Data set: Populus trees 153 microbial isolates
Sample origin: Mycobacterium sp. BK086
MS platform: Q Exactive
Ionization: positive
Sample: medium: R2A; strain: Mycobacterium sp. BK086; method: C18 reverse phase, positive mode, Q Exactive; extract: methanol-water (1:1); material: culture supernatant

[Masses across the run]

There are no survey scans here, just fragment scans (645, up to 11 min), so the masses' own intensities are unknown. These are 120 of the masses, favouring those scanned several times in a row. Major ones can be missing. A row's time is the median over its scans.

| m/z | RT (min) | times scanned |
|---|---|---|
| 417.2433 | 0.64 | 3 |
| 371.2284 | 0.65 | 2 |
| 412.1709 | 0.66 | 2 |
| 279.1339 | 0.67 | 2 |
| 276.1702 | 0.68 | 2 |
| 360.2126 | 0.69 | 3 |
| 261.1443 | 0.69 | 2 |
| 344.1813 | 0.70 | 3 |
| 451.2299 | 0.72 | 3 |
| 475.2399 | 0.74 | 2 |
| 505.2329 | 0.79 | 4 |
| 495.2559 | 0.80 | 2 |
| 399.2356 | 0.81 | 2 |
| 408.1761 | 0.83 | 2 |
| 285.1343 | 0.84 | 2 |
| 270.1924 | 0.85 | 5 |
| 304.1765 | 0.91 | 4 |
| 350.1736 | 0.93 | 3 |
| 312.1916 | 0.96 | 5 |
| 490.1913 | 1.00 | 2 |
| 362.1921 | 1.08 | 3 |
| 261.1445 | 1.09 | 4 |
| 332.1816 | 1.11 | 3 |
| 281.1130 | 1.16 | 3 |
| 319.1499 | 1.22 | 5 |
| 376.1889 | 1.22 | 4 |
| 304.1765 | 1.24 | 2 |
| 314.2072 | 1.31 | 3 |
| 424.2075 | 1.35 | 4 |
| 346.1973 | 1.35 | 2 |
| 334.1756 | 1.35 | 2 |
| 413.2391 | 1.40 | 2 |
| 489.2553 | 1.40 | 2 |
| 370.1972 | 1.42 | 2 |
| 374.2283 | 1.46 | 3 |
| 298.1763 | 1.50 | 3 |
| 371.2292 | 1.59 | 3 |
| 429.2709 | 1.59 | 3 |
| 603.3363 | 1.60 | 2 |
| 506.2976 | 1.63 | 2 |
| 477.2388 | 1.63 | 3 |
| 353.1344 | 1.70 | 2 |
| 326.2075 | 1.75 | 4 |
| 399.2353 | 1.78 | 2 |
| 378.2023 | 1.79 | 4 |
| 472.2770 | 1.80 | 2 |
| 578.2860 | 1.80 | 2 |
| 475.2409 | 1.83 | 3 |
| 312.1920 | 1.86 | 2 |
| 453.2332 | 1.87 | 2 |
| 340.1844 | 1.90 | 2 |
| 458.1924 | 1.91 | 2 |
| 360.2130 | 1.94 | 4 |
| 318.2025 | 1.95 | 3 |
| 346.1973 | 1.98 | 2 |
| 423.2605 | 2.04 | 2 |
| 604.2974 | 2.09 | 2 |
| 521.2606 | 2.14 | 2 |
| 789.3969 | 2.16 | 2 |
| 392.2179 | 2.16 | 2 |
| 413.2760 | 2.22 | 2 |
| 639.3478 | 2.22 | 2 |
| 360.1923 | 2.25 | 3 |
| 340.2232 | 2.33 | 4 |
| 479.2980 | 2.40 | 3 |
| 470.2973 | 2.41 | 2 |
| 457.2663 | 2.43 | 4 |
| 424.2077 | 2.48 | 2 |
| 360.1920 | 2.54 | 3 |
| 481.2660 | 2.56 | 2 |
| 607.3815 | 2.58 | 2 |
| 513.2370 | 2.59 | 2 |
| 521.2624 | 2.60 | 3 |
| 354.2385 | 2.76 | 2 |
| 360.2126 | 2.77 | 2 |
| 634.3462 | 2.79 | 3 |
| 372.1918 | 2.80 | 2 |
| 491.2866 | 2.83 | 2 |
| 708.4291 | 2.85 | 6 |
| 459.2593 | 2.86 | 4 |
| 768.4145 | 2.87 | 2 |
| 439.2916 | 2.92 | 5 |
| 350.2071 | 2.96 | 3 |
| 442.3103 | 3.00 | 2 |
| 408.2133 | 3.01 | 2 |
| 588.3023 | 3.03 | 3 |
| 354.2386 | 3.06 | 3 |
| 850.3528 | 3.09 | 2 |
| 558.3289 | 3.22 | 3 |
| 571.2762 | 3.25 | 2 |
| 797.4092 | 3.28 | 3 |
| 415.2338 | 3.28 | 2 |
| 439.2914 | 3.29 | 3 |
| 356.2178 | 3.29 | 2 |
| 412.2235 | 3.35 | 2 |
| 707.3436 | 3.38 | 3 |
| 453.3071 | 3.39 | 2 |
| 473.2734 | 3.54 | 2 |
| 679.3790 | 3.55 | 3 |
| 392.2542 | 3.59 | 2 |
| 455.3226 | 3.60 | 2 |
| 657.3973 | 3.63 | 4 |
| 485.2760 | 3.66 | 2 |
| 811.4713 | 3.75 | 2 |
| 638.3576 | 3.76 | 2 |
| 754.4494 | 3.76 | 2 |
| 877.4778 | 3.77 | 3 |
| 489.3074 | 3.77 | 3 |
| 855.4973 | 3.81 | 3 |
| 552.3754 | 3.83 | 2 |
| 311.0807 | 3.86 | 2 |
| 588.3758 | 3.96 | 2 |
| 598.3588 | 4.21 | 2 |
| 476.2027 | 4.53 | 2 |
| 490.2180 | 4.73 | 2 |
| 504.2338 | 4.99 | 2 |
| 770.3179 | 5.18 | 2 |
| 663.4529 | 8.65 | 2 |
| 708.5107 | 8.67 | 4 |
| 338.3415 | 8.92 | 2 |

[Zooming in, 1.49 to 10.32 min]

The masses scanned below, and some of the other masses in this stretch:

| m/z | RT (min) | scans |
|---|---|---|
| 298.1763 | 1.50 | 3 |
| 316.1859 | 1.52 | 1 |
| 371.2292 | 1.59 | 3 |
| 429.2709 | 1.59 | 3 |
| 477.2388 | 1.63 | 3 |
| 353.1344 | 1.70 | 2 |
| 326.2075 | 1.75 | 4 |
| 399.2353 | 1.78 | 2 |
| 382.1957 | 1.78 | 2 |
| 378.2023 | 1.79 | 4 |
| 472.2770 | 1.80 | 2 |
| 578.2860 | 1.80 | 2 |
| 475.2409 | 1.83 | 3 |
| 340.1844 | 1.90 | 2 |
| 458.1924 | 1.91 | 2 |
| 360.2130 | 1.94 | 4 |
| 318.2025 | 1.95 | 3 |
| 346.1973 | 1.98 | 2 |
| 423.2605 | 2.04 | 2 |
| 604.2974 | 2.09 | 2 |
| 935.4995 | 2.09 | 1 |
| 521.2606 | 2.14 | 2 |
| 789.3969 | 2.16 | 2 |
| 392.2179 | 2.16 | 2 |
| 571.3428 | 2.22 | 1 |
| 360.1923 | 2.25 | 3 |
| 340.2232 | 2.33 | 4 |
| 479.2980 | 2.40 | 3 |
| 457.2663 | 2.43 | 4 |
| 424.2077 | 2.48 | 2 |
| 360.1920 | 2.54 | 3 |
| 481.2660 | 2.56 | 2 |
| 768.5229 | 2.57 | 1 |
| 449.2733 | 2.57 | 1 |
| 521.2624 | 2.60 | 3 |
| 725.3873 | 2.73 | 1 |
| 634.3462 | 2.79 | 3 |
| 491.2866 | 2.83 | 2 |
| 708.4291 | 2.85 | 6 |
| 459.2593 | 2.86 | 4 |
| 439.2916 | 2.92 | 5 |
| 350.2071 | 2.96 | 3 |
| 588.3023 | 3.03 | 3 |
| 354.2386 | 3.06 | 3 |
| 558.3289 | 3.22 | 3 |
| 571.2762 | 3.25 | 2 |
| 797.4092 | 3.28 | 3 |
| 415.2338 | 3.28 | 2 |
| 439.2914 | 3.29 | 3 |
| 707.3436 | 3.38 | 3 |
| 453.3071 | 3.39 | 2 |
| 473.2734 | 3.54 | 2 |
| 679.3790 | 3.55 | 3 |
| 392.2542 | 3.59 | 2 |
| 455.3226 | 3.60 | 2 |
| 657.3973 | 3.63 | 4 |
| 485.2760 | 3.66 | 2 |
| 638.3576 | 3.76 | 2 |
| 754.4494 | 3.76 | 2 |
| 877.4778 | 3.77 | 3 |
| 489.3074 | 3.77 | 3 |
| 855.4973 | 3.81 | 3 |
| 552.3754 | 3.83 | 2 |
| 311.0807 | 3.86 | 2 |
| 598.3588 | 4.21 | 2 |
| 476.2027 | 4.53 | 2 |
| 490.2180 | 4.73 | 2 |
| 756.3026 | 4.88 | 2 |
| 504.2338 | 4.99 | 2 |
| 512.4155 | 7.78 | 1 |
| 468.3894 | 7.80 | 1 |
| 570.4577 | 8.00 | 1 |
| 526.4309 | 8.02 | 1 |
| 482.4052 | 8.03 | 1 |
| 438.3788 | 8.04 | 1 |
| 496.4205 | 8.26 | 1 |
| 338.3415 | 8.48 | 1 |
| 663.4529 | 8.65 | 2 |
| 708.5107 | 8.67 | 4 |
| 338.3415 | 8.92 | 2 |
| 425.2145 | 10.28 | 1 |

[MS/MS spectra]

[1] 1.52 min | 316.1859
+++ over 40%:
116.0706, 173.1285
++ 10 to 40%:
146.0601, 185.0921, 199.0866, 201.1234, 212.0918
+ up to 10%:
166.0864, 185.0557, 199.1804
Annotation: Tentatively Leu-Ser-Pro, CC(C)CC(N)C(=O)NC(CO)C(=O)N1CCCC1C(=O)O or a related isomer (C14H25N3O5, [M+H]+). Confidence 0.51. Likely class: Carboxylic acids and derivatives.
Annotated peaks: 212.0918: C10H14NO4+ | 201.1234: C9H17N2O3+ | 199.1804: C11H23N2O+ | 199.0866: C12H11N2O+ | 185.0921: C8H13N2O3+ | 185.0557: C7H9N2O4+ | 173.1285: C8H17N2O2+ | 166.0864: C9H12NO2+ | 146.0601: C9H8NO+ | 116.0706: C5H10NO2+

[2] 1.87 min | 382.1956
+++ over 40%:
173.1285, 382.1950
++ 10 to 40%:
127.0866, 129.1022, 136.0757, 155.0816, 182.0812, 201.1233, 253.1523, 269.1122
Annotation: Tentatively Ile-Ser-Tyr, CCC(C)C(N)C(=O)NC(CO)C(=O)NC(Cc1ccc(O)cc1)C(=O)O or a related isomer (C18H27N3O6, [M+H]+). Confidence 0.51. Likely class: Polypeptides.
Annotated peaks: 382.1950: precursor | 201.1233: C9H17N2O3+ | 182.0812: C9H12NO3+ | 173.1285: C8H17N2O2+ | 155.0816: C7H11N2O2+ | 136.0757: C8H10NO+ | 127.0866: C6H11N2O+

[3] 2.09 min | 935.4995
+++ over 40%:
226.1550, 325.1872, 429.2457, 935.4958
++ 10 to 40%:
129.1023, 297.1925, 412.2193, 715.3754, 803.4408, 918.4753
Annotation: Losses from the precursor: NH3 to 918.4753.

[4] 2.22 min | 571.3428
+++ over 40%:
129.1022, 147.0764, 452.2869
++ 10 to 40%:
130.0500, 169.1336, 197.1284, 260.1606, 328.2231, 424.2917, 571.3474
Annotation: C26H47N6O8+; most likely C26H46N6O8 as [M+H]+. No structure assigned. This scan alone may not settle the call. Confidence 0.75.
Annotated peaks: 571.3474: precursor | 452.2869: C22H38N5O5+ | 328.2231: C16H30N3O4+ | 260.1606: C11H22N3O4+ | 197.1284: C10H17N2O2+ | 169.1336: C9H17N2O+ | 147.0764: C5H11N2O3+ | 130.0500: C5H8NO3+

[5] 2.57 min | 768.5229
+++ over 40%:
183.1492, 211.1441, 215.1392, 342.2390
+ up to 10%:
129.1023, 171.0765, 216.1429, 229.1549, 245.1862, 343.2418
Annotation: By mass alone: 171.0765 C7H11N2O3+.

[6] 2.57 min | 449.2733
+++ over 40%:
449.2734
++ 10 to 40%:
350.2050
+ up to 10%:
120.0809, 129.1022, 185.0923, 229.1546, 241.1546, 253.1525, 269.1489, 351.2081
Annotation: Ion formula probably C21H38N4NaO5+. This ion alone may not settle the call. Confidence 0.70.
Annotated peaks: 449.2734: precursor | 350.2050: C16H29N3NaO4+ | 269.1489: C13H21N2O4+ | 253.1525: C11H22N2NaO3+ | 241.1546: C12H21N2O3+ | 229.1546: C11H21N2O3+ | 185.0923: C8H13N2O3+

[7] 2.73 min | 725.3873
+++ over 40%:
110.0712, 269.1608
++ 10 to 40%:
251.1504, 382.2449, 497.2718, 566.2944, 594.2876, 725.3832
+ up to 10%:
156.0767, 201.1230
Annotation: By mass alone: 156.0767 C6H10N3O2+, 110.0712 C5H8N3+. Commonly read as 110.0712 (histidine immonium), though other structures fit.

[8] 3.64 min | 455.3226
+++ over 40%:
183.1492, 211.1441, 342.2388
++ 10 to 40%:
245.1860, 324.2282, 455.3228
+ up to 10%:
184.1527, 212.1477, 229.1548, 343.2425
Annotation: Level 3: related to the [M+H]+ ion of diprotin A, CCC(C)C(N)C(=O)N1CCCC1C(=O)NC(C(=O)O)C(C)CC, with +C6H11NO (+113.0841 Da). Formula C23H42N4O5, [M+H]+. The scaffold is a hypothesis.
Annotated peaks: 455.3228: precursor | 342.2388: C17H32N3O4+ | 324.2282: C17H30N3O3+ | 245.1860: C12H25N2O3+ | 229.1548: C11H21N2O3+ | 211.1441: C11H19N2O2+ | 183.1492: C10H19N2O+

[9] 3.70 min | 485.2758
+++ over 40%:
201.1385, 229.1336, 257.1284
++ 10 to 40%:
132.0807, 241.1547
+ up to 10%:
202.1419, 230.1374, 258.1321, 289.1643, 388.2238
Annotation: C26H37N4O5+; most likely C26H36N4O5 as [M+H]+. No structure assigned. Confidence 0.95. Likely class: Carboxylic acids and derivatives.
Annotated peaks: 388.2238: C21H30N3O4+ | 257.1284: C15H17N2O2+ | 241.1547: C12H21N2O3+ | 229.1336: C14H17N2O+ | 201.1385: C13H17N2+ | 132.0807: C9H10N+

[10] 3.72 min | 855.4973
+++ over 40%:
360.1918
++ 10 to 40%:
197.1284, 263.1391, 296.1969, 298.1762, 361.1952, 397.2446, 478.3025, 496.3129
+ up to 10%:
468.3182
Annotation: Tentatively CC(C)C(NC(=O)C(NC(=O)C1CCCN1C(=O)C(N)C(C)O)C(C)C)C(=O)NC(C(=O)N1CCCC1C(=O)N1CCCC1C(=O)NC(Cc1ccccc1)C(=O)O)C(C)C or a related isomer (C43H66N8O10, [M+H]+). Confidence 0.63. Likely class: Polypeptides.
Annotated peaks: 360.1918: C19H26N3O4+ | 298.1762: C14H24N3O4+ | 296.1969: C15H26N3O3+ | 263.1391: C14H19N2O3+ | 197.1284: C10H17N2O2+

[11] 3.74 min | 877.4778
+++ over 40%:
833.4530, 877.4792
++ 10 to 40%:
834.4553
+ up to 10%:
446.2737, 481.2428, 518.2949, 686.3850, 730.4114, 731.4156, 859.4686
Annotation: Comes out with scan 10, and the two masses fit one molecule, C43H66N8O10, as [M+H]+ there and [M+Na]+ here. That would make the ion C43H66N8NaO10+.
Annotated peaks: 877.4792: precursor | 859.4686: C43H64N8NaO9+ | 686.3850: C32H53N7NaO8+

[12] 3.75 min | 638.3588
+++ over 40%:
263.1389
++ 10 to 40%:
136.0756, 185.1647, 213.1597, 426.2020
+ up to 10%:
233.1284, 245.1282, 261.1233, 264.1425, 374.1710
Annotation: C34H48N5O7+; most likely C34H47N5O7 as [M+H]+. No structure assigned. Confidence 0.92. Likely class: Polypeptides.
Annotated peaks: 426.2020: C23H28N3O5+ | 374.1710: C19H24N3O5+ | 263.1389: C14H19N2O3+ | 261.1233: C14H17N2O3+ | 245.1282: C14H17N2O2+ | 233.1284: C13H17N2O2+ | 213.1597: C11H21N2O2+ | 185.1647: C10H21N2O+ | 136.0756: C8H10NO+

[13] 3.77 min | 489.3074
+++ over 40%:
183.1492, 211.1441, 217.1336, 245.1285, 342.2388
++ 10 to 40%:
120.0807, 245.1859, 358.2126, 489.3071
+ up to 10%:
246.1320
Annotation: C26H41N4O5+; most likely C26H40N4O5 as [M+H]+. No structure assigned. Confidence 1.00. Likely class: Polypeptides.
Annotated peaks: 489.3071: precursor | 358.2126: C20H28N3O3+ | 342.2388: C17H32N3O4+ | 245.1859: C12H25N2O3+ | 245.1285: C14H17N2O2+ | 217.1336: C13H17N2O+ | 211.1441: C11H19N2O2+ | 183.1492: C10H19N2O+

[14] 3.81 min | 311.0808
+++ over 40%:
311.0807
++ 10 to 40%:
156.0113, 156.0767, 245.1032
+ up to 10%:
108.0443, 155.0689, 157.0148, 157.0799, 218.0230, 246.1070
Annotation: Level 2: Sulfadimethoxine | C12H14N4O4S | [M+H]+ | COc1cc(NS(=O)(=O)c2ccc(N)cc2)nc(OC)n1. (Benzenoids > Benzene and substituted derivatives).
Annotated peaks: 311.0807: precursor | 245.1032: C12H13N4O2+ | 218.0230: C6H8N3O4S+ | 156.0767: C6H10N3O2+ | 156.0113: C6H6NO2S+ | 108.0443: C6H6NO+

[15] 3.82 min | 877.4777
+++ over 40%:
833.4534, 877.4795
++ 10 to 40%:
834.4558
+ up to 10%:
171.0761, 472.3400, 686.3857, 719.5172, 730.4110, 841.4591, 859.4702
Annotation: Elutes with scan 10, and together they fit one molecule, C43H66N8O10, as [M+H]+ there and [M+Na]+ here. So this ion is probably C43H66N8NaO10+.
Annotated peaks: 877.4795: precursor | 859.4702: C43H64N8NaO9+ | 730.4110: C34H57N7NaO9+

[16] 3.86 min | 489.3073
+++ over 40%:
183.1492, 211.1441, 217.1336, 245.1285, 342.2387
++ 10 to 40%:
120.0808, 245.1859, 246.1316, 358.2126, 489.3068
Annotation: C26H41N4O5+; most likely C26H40N4O5 as [M+H]+. No structure assigned. Confidence 1.00. Likely class: Polypeptides.
Annotated peaks: 489.3068: precursor | 358.2126: C20H28N3O3+ | 342.2387: C17H32N3O4+ | 245.1859: C12H25N2O3+ | 245.1285: C14H17N2O2+ | 217.1336: C13H17N2O+ | 211.1441: C11H19N2O2+ | 183.1492: C10H19N2O+

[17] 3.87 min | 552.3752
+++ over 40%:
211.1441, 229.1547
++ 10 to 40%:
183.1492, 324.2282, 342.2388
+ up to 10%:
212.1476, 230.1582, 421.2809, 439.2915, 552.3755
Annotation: C28H50N5O6+; most likely C28H49N5O6 as [M+H]+. No structure assigned. Confidence 0.97. Likely class: Carboxylic acids and derivatives.
Structure candidates for C28H49N5O6 [M+H]+, most likely first: CC(C)CC(N)C(=O)N1CCCC1C(=O)NC(CC(C)C)C(=O)N1CCCC1C(=O)NC(CC(C)C)C(=O)O: 0.33 | CCC(C)C(N)C(=O)N1CCCC1C(=O)NC(C(=O)N1CCCC1C(=O)NC(C(=O)O)C(C)CC)C(C)CC (in silico): 0.10 | other: 0.57
Annotated peaks: 552.3755: precursor | 342.2388: C17H32N3O4+ | 324.2282: C17H30N3O3+ | 229.1547: C11H21N2O3+ | 211.1441: C11H19N2O2+ | 183.1492: C10H19N2O+

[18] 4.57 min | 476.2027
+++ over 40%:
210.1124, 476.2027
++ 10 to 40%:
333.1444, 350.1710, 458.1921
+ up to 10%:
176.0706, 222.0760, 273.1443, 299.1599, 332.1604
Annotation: C23H30N3O8+; most likely C23H29N3O8 as [M+H]+. No structure assigned. Confidence 0.91.
Structure candidates for C23H29N3O8 [M+H]+, most likely first: CC1OC(c2ccccc2O)=NC1C(=O)NC(CCCCNC(=O)C=CCCC(=O)O)C(=O)O (in silico): 0.17 | other: 0.83
Annotated peaks: 476.2027: precursor | 458.1921: C23H28N3O7+ | 350.1710: C17H24N3O5+ | 333.1444: C17H21N2O5+ | 332.1604: C17H22N3O4+ | 299.1599: C14H23N2O5+ | 273.1443: C12H21N2O5+ | 222.0760: C11H12NO4+ | 210.1124: C11H16NO3+ | 176.0706: C10H10NO2+

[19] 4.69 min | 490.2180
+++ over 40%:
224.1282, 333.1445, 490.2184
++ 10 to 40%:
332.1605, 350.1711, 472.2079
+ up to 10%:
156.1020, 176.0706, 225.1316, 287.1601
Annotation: C24H32N3O8+; most likely C24H31N3O8 as [M+H]+. No structure assigned. Confidence 0.90. Likely class: Carboxylic acids and derivatives.
Annotated peaks: 490.2184: precursor | 472.2079: C24H30N3O7+ | 350.1711: C17H24N3O5+ | 333.1445: C17H21N2O5+ | 332.1605: C17H22N3O4+ | 287.1601: C13H23N2O5+ | 224.1282: C12H18NO3+ | 176.0706: C10H10NO2+ | 156.1020: C8H14NO2+

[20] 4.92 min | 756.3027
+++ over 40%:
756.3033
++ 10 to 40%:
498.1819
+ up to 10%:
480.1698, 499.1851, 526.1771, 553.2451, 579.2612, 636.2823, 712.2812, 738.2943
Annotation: Best formula C37H43F2N5O10 as [M+H]+; not identified further.
Annotated peaks: 756.3033: precursor | 738.2943: C37H42F2N5O9+ | 712.2812: C35H40F2N5O9+ | 526.1771: C27H26F2N3O6+

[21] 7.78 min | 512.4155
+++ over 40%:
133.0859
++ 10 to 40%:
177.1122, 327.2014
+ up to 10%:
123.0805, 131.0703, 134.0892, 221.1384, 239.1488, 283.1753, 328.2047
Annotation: C26H58NO8+; most likely C26H54O8 as [M+NH4]+. No structure assigned. Confidence 0.96. Likely class: Organooxygen compounds.
Structure candidates for C26H54O8 [M+NH4]+, most likely first: Dodecylheptaglycol, CCCCCCCCCCCCOCCOCCOCCOCCOCCOCCOCCO: 0.38 | CCCCCCCCCCC(C)OCCOCCOCCOCCOCCOCCOCCO (in silico): 0.04 | CCCCCCCC(CCCC)OCCOCCOCCOCCOCCOCCOCCO: 0.04 | other: 0.54
Annotated peaks: 327.2014: C14H31O8+ | 283.1753: C12H27O7+ | 239.1488: C10H23O6+ | 221.1384: C10H21O5+ | 177.1122: C8H17O4+ | 133.0859: C6H13O3+

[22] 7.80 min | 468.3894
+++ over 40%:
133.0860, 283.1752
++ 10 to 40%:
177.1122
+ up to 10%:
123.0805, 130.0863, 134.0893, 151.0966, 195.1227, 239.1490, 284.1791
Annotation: C24H54NO7+; most likely C24H50O7 as [M+NH4]+. No structure assigned. Confidence 0.96. Likely class: Organooxygen compounds.
Annotated peaks: 283.1752: C12H27O7+ | 239.1490: C10H23O6+ | 195.1227: C8H19O5+

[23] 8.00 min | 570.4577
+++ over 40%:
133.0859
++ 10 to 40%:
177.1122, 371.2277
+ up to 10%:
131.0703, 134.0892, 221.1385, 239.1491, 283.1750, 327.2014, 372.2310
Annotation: C29H64NO9+; most likely C29H60O9 as [M+NH4]+. No structure assigned. Confidence 0.92. Likely class: Organooxygen compounds.
Structure candidates for C29H60O9 [M+NH4]+, most likely first: CCCCCCCCCCCC(C)OCCOCCOCCOCCOCCOCCOCCOCCO: 0.27 | CCCCCCCCCCCCCOCCOCCOCCOCCOCCOCCOCCOCCO: 0.18 | other: 0.55
Annotated peaks: 371.2277: C16H35O9+ | 327.2014: C14H31O8+ | 283.1750: C12H27O7+ | 221.1385: C10H21O5+ | 177.1122: C8H17O4+ | 133.0859: C6H13O3+

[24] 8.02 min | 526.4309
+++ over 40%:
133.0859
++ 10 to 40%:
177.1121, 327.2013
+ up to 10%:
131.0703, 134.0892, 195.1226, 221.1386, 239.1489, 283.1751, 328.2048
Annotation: C27H60NO8+; most likely C27H56O8 as [M+NH4]+. No structure assigned. Confidence 0.98. Likely class: Organooxygen compounds.
Structure candidates for C27H56O8 [M+NH4]+, most likely first: CCCCCCCCCCCCCOCCOCCOCCOCCOCCOCCOCCO: 0.17 | CCCCCCCCCCCC(C)OCCOCCOCCOCCOCCOCCOCCO (in silico): 0.09 | other: 0.74
Annotated peaks: 327.2013: C14H31O8+ | 283.1751: C12H27O7+ | 239.1489: C10H23O6+

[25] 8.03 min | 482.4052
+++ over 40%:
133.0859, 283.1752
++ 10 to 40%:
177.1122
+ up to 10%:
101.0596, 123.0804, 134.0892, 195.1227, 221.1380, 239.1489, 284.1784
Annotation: C25H56NO7+; most likely C25H52O7 as [M+NH4]+. No structure assigned. Confidence 0.90. Likely class: Organooxygen compounds.
Structure candidates for C25H52O7 [M+NH4]+, most likely first: CCCCCCCCCCCCCOCCOCCOCCOCCOCCOCCO: 0.24 | CCCCCCCCCCCC(C)OCCOCCOCCOCCOCCOCCO (in silico): 0.08 | other: 0.68
Annotated peaks: 283.1752: C12H27O7+ | 239.1489: C10H23O6+ | 195.1227: C8H19O5+

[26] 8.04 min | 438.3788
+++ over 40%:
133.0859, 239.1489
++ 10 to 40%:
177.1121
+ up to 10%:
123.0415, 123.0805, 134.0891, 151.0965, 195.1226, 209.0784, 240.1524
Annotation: C23H52NO6+; most likely C23H48O6 as [M+NH4]+. No structure assigned. Confidence 0.92. Likely class: Organooxygen compounds.
Structure candidates for C23H48O6 [M+NH4]+, most likely first: 2-[2-[2-[2-(2-tridecoxyethoxy)ethoxy]ethoxy]ethoxy]ethanol, CCCCCCCCCCCCCOCCOCCOCCOCCOCCO: 0.13 | CCCCCCCCCCCC(C)OCCOCCOCCOCCOCCO (in silico): 0.12 | other: 0.75
Annotated peaks: 239.1489: C10H23O6+ | 195.1226: C8H19O5+ | 151.0965: C6H15O4+

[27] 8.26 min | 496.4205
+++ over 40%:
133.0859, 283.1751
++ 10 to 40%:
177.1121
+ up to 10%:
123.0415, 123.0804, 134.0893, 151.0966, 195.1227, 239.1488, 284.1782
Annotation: C26H58NO7+; most likely C26H54O7 as [M+NH4]+. No structure assigned. Confidence 0.95. Likely class: Organooxygen compounds.
Structure candidates for C26H54O7 [M+NH4]+, most likely first: 3,6,9,12,15,18-Hexaoxadotriacontan-1-ol, CCCCCCCCCCCCCCOCCOCCOCCOCCOCCOCCO: 0.43 | CCCCCCCCCCCCC(C)OCCOCCOCCOCCOCCOCCO (in silico): 0.07 | other: 0.50
Annotated peaks: 283.1751: C12H27O7+ | 239.1488: C10H23O6+ | 195.1227: C8H19O5+

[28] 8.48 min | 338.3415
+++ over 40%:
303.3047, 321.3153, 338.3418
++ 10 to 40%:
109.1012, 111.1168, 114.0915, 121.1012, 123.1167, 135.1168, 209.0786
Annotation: Level 3: C22H43NO | [M+H]+ | FA 22:1 amide or isomer. The chain is known only by its carbons and double bonds. Compound class: fatty acid amide.
Annotated peaks: 338.3418: precursor | 321.3153: C22H41O+ | 303.3047: C22H39+ | 135.1168: C10H15+ | 123.1167: C9H15+ | 121.1012: C9H13+ | 114.0915: C6H12NO+ | 111.1168: C8H15+ | 109.1012: C8H13+

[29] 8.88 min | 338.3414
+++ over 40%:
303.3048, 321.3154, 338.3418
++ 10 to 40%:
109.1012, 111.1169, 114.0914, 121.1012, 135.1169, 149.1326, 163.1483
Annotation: [M+H]+ of FA 22:1 amide, C22H43NO; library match, given at the level the spectrum supports. (fatty acid amide).
Annotated peaks: 338.3418: precursor | 321.3154: C22H41O+ | 303.3048: C22H39+ | 163.1483: C12H19+ | 149.1326: C11H17+ | 135.1169: C10H15+ | 121.1012: C9H13+ | 114.0914: C6H12NO+ | 111.1169: C8H15+ | 109.1012: C8H13+

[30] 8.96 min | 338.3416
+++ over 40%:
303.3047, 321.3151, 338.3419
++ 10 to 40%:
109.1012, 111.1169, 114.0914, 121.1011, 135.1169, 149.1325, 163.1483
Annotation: [M+H]+ of FA 22:1 amide, C22H43NO; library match, given at the level the spectrum supports. The chain is known only by its carbons and double bonds. Class: fatty acid amide.
Annotated peaks: 338.3419: precursor | 321.3151: C22H41O+ | 303.3047: C22H39+ | 163.1483: C12H19+ | 149.1325: C11H17+ | 135.1169: C10H15+ | 121.1011: C9H13+ | 114.0914: C6H12NO+ | 111.1169: C8H15+ | 109.1012: C8H13+

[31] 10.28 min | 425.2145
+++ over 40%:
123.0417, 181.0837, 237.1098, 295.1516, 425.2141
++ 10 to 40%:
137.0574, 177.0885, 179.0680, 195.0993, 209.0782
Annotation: C20H34NaO8+; most likely C20H34O8 as [M+Na]+. No structure assigned. Confidence 0.91.
Annotated peaks: 425.2141: precursor | 295.1516: C14H24NaO5+ | 237.1098: C11H18NaO4+ | 209.0782: C9H14NaO4+ | 195.0993: C9H16NaO3+ | 181.0837: C8H14NaO3+ | 179.0680: C8H12NaO3+ | 177.0885: C9H14NaO2+ | 137.0574: C6H10NaO2+ | 123.0417: C5H8NaO2+

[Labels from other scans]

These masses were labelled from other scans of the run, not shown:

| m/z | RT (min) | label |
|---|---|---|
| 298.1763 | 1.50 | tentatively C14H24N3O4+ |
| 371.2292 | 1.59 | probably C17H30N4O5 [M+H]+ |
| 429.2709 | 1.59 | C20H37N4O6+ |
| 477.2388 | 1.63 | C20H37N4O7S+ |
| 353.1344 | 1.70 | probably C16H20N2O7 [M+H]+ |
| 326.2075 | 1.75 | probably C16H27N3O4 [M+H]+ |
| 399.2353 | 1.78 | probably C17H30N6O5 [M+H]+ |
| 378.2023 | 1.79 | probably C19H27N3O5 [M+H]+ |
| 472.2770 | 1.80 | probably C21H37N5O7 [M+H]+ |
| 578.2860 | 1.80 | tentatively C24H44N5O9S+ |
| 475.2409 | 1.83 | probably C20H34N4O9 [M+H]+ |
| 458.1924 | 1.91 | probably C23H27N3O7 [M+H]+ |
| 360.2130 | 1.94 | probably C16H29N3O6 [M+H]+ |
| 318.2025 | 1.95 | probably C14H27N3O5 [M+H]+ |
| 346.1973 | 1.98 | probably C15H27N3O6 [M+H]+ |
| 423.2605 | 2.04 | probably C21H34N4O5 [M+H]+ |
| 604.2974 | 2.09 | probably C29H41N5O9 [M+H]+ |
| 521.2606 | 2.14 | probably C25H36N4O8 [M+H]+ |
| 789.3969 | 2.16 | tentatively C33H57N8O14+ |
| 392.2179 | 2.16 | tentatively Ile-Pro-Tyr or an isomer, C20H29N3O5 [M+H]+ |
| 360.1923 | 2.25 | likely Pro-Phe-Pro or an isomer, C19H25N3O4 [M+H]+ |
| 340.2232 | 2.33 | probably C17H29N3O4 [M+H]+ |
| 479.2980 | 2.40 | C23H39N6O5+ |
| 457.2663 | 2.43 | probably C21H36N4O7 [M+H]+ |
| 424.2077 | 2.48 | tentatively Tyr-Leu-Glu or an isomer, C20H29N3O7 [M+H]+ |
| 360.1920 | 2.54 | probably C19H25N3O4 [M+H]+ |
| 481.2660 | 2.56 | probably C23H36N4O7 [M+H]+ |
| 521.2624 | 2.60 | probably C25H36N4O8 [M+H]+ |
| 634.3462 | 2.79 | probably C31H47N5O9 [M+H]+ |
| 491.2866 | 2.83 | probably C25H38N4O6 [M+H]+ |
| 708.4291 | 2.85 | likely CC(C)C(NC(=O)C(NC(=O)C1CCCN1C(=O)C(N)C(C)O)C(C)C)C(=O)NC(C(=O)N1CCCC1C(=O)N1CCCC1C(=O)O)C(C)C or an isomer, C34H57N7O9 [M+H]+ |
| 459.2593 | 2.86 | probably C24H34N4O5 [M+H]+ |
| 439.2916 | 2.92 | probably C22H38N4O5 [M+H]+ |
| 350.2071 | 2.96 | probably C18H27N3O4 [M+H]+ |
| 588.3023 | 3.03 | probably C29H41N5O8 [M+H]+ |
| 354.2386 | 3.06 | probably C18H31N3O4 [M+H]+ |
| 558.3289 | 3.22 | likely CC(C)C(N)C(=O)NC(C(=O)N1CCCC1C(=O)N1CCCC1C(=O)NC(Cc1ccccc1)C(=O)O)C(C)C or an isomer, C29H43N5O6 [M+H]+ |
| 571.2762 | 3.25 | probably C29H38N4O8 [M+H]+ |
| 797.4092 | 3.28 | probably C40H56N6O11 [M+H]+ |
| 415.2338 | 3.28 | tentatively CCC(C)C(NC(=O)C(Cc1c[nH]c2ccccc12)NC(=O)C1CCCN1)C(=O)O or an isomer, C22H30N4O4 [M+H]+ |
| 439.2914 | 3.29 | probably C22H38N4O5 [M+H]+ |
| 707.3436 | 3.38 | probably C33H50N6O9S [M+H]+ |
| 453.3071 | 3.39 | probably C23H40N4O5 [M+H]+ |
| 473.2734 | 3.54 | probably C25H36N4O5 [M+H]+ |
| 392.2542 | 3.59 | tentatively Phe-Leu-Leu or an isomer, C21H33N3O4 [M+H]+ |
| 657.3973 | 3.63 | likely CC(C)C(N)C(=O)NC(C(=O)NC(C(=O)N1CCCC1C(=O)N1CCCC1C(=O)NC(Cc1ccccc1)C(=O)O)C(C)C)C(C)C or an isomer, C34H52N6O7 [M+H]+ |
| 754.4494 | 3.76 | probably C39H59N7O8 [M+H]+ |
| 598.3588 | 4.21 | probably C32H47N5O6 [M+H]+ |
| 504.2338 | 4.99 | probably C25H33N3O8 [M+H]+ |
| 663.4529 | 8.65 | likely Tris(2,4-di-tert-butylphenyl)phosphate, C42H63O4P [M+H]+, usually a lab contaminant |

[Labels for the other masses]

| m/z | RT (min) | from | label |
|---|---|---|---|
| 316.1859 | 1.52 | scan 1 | tentatively Leu-Ser-Pro or an isomer, C14H25N3O5 [M+H]+ |
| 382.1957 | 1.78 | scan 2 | tentatively Ile-Ser-Tyr or an isomer, C18H27N3O6 [M+H]+ |
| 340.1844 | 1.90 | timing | probably [M+Na]+ of the molecule that gives 318.2025 (C14H27N3O5) |
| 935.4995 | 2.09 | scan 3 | unknown |
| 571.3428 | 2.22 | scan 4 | probably C26H46N6O8 [M+H]+ |
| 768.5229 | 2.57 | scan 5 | unknown |
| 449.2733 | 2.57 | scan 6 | tentatively C21H38N4NaO5+ |
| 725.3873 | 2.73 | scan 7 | unknown |
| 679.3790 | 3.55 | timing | probably [M+Na]+ of the molecule that gives 657.3973 (C34H52N6O7) |
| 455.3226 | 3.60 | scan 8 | probably C23H42N4O5 [M+H]+ |
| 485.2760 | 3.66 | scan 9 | probably C26H36N4O5 [M+H]+ |
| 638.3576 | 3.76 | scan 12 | probably C34H47N5O7 [M+H]+ |
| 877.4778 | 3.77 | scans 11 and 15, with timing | probably [M+Na]+ of the molecule that gives 855.4973 (C43H66N8O10) |
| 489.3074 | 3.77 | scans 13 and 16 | probably C26H40N4O5 [M+H]+ |
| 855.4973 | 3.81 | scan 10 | tentatively CC(C)C(NC(=O)C(NC(=O)C1CCCN1C(=O)C(N)C(C)O)C(C)C)C(=O)NC(C(=O)N1CCCC1C(=O)N1CCCC1C(=O)NC(Cc1ccccc1)C(=O)O)C(C)C or an isomer, C43H66N8O10 [M+H]+ |
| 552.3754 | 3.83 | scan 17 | probably C28H49N5O6 [M+H]+ |
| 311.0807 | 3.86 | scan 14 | putatively Sulfadimethoxine, C12H14N4O4S [M+H]+, often an added standard |
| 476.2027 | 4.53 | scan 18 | probably C23H29N3O8 [M+H]+ |
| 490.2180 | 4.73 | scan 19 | probably C24H31N3O8 [M+H]+ |
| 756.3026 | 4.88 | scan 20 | probably C37H43F2N5O10 [M+H]+ |
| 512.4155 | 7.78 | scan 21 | probably C26H54O8 [M+NH4]+, in a PEG-type series, so probably a contaminant |
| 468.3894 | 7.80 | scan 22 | probably C24H50O7 [M+NH4]+, in a PEG-type series, so probably a contaminant |
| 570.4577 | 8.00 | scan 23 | probably C29H60O9 [M+NH4]+ |
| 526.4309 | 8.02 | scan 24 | probably C27H56O8 [M+NH4]+ |
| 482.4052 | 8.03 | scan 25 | probably C25H52O7 [M+NH4]+ |
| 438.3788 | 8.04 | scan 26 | probably C23H48O6 [M+NH4]+ |
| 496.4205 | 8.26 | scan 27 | probably C26H54O7 [M+NH4]+ |
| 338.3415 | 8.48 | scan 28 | tentatively FA 22:1 amide or an isomer, C22H43NO [M+H]+, usually a lab contaminant |
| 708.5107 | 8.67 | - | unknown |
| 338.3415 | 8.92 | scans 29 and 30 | putatively FA 22:1 amide, C22H43NO [M+H]+, usually a lab contaminant |
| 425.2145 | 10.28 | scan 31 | probably C20H34O8 [M+Na]+ |

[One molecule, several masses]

- At 1.95 min, 2 masses probably come from one molecule, C14H27N3O5: 318.2025 [M+H]+ and 340.1844 [M+Na]+.
- At 3.63 min, 2 masses probably come from one molecule, likely CC(C)C(N)C(=O)NC(C(=O)NC(C(=O)N1CCCC1C(=O)N1CCCC1C(=O)NC(Cc1ccccc1)C(=O)O)C(C)C)C(C)C or an isomer (C34H52N6O7): 657.3973 [M+H]+ and 679.3790 [M+Na]+.
- At 3.81 min, 2 masses probably come from one molecule, tentatively CC(C)C(NC(=O)C(NC(=O)C1CCCN1C(=O)C(N)C(C)O)C(C)C)C(=O)NC(C(=O)N1CCCC1C(=O)N1CCCC1C(=O)NC(Cc1ccccc1)C(=O)O)C(C)C or an isomer (C43H66N8O10): 855.4973 [M+H]+ and 877.4778 [M+Na]+.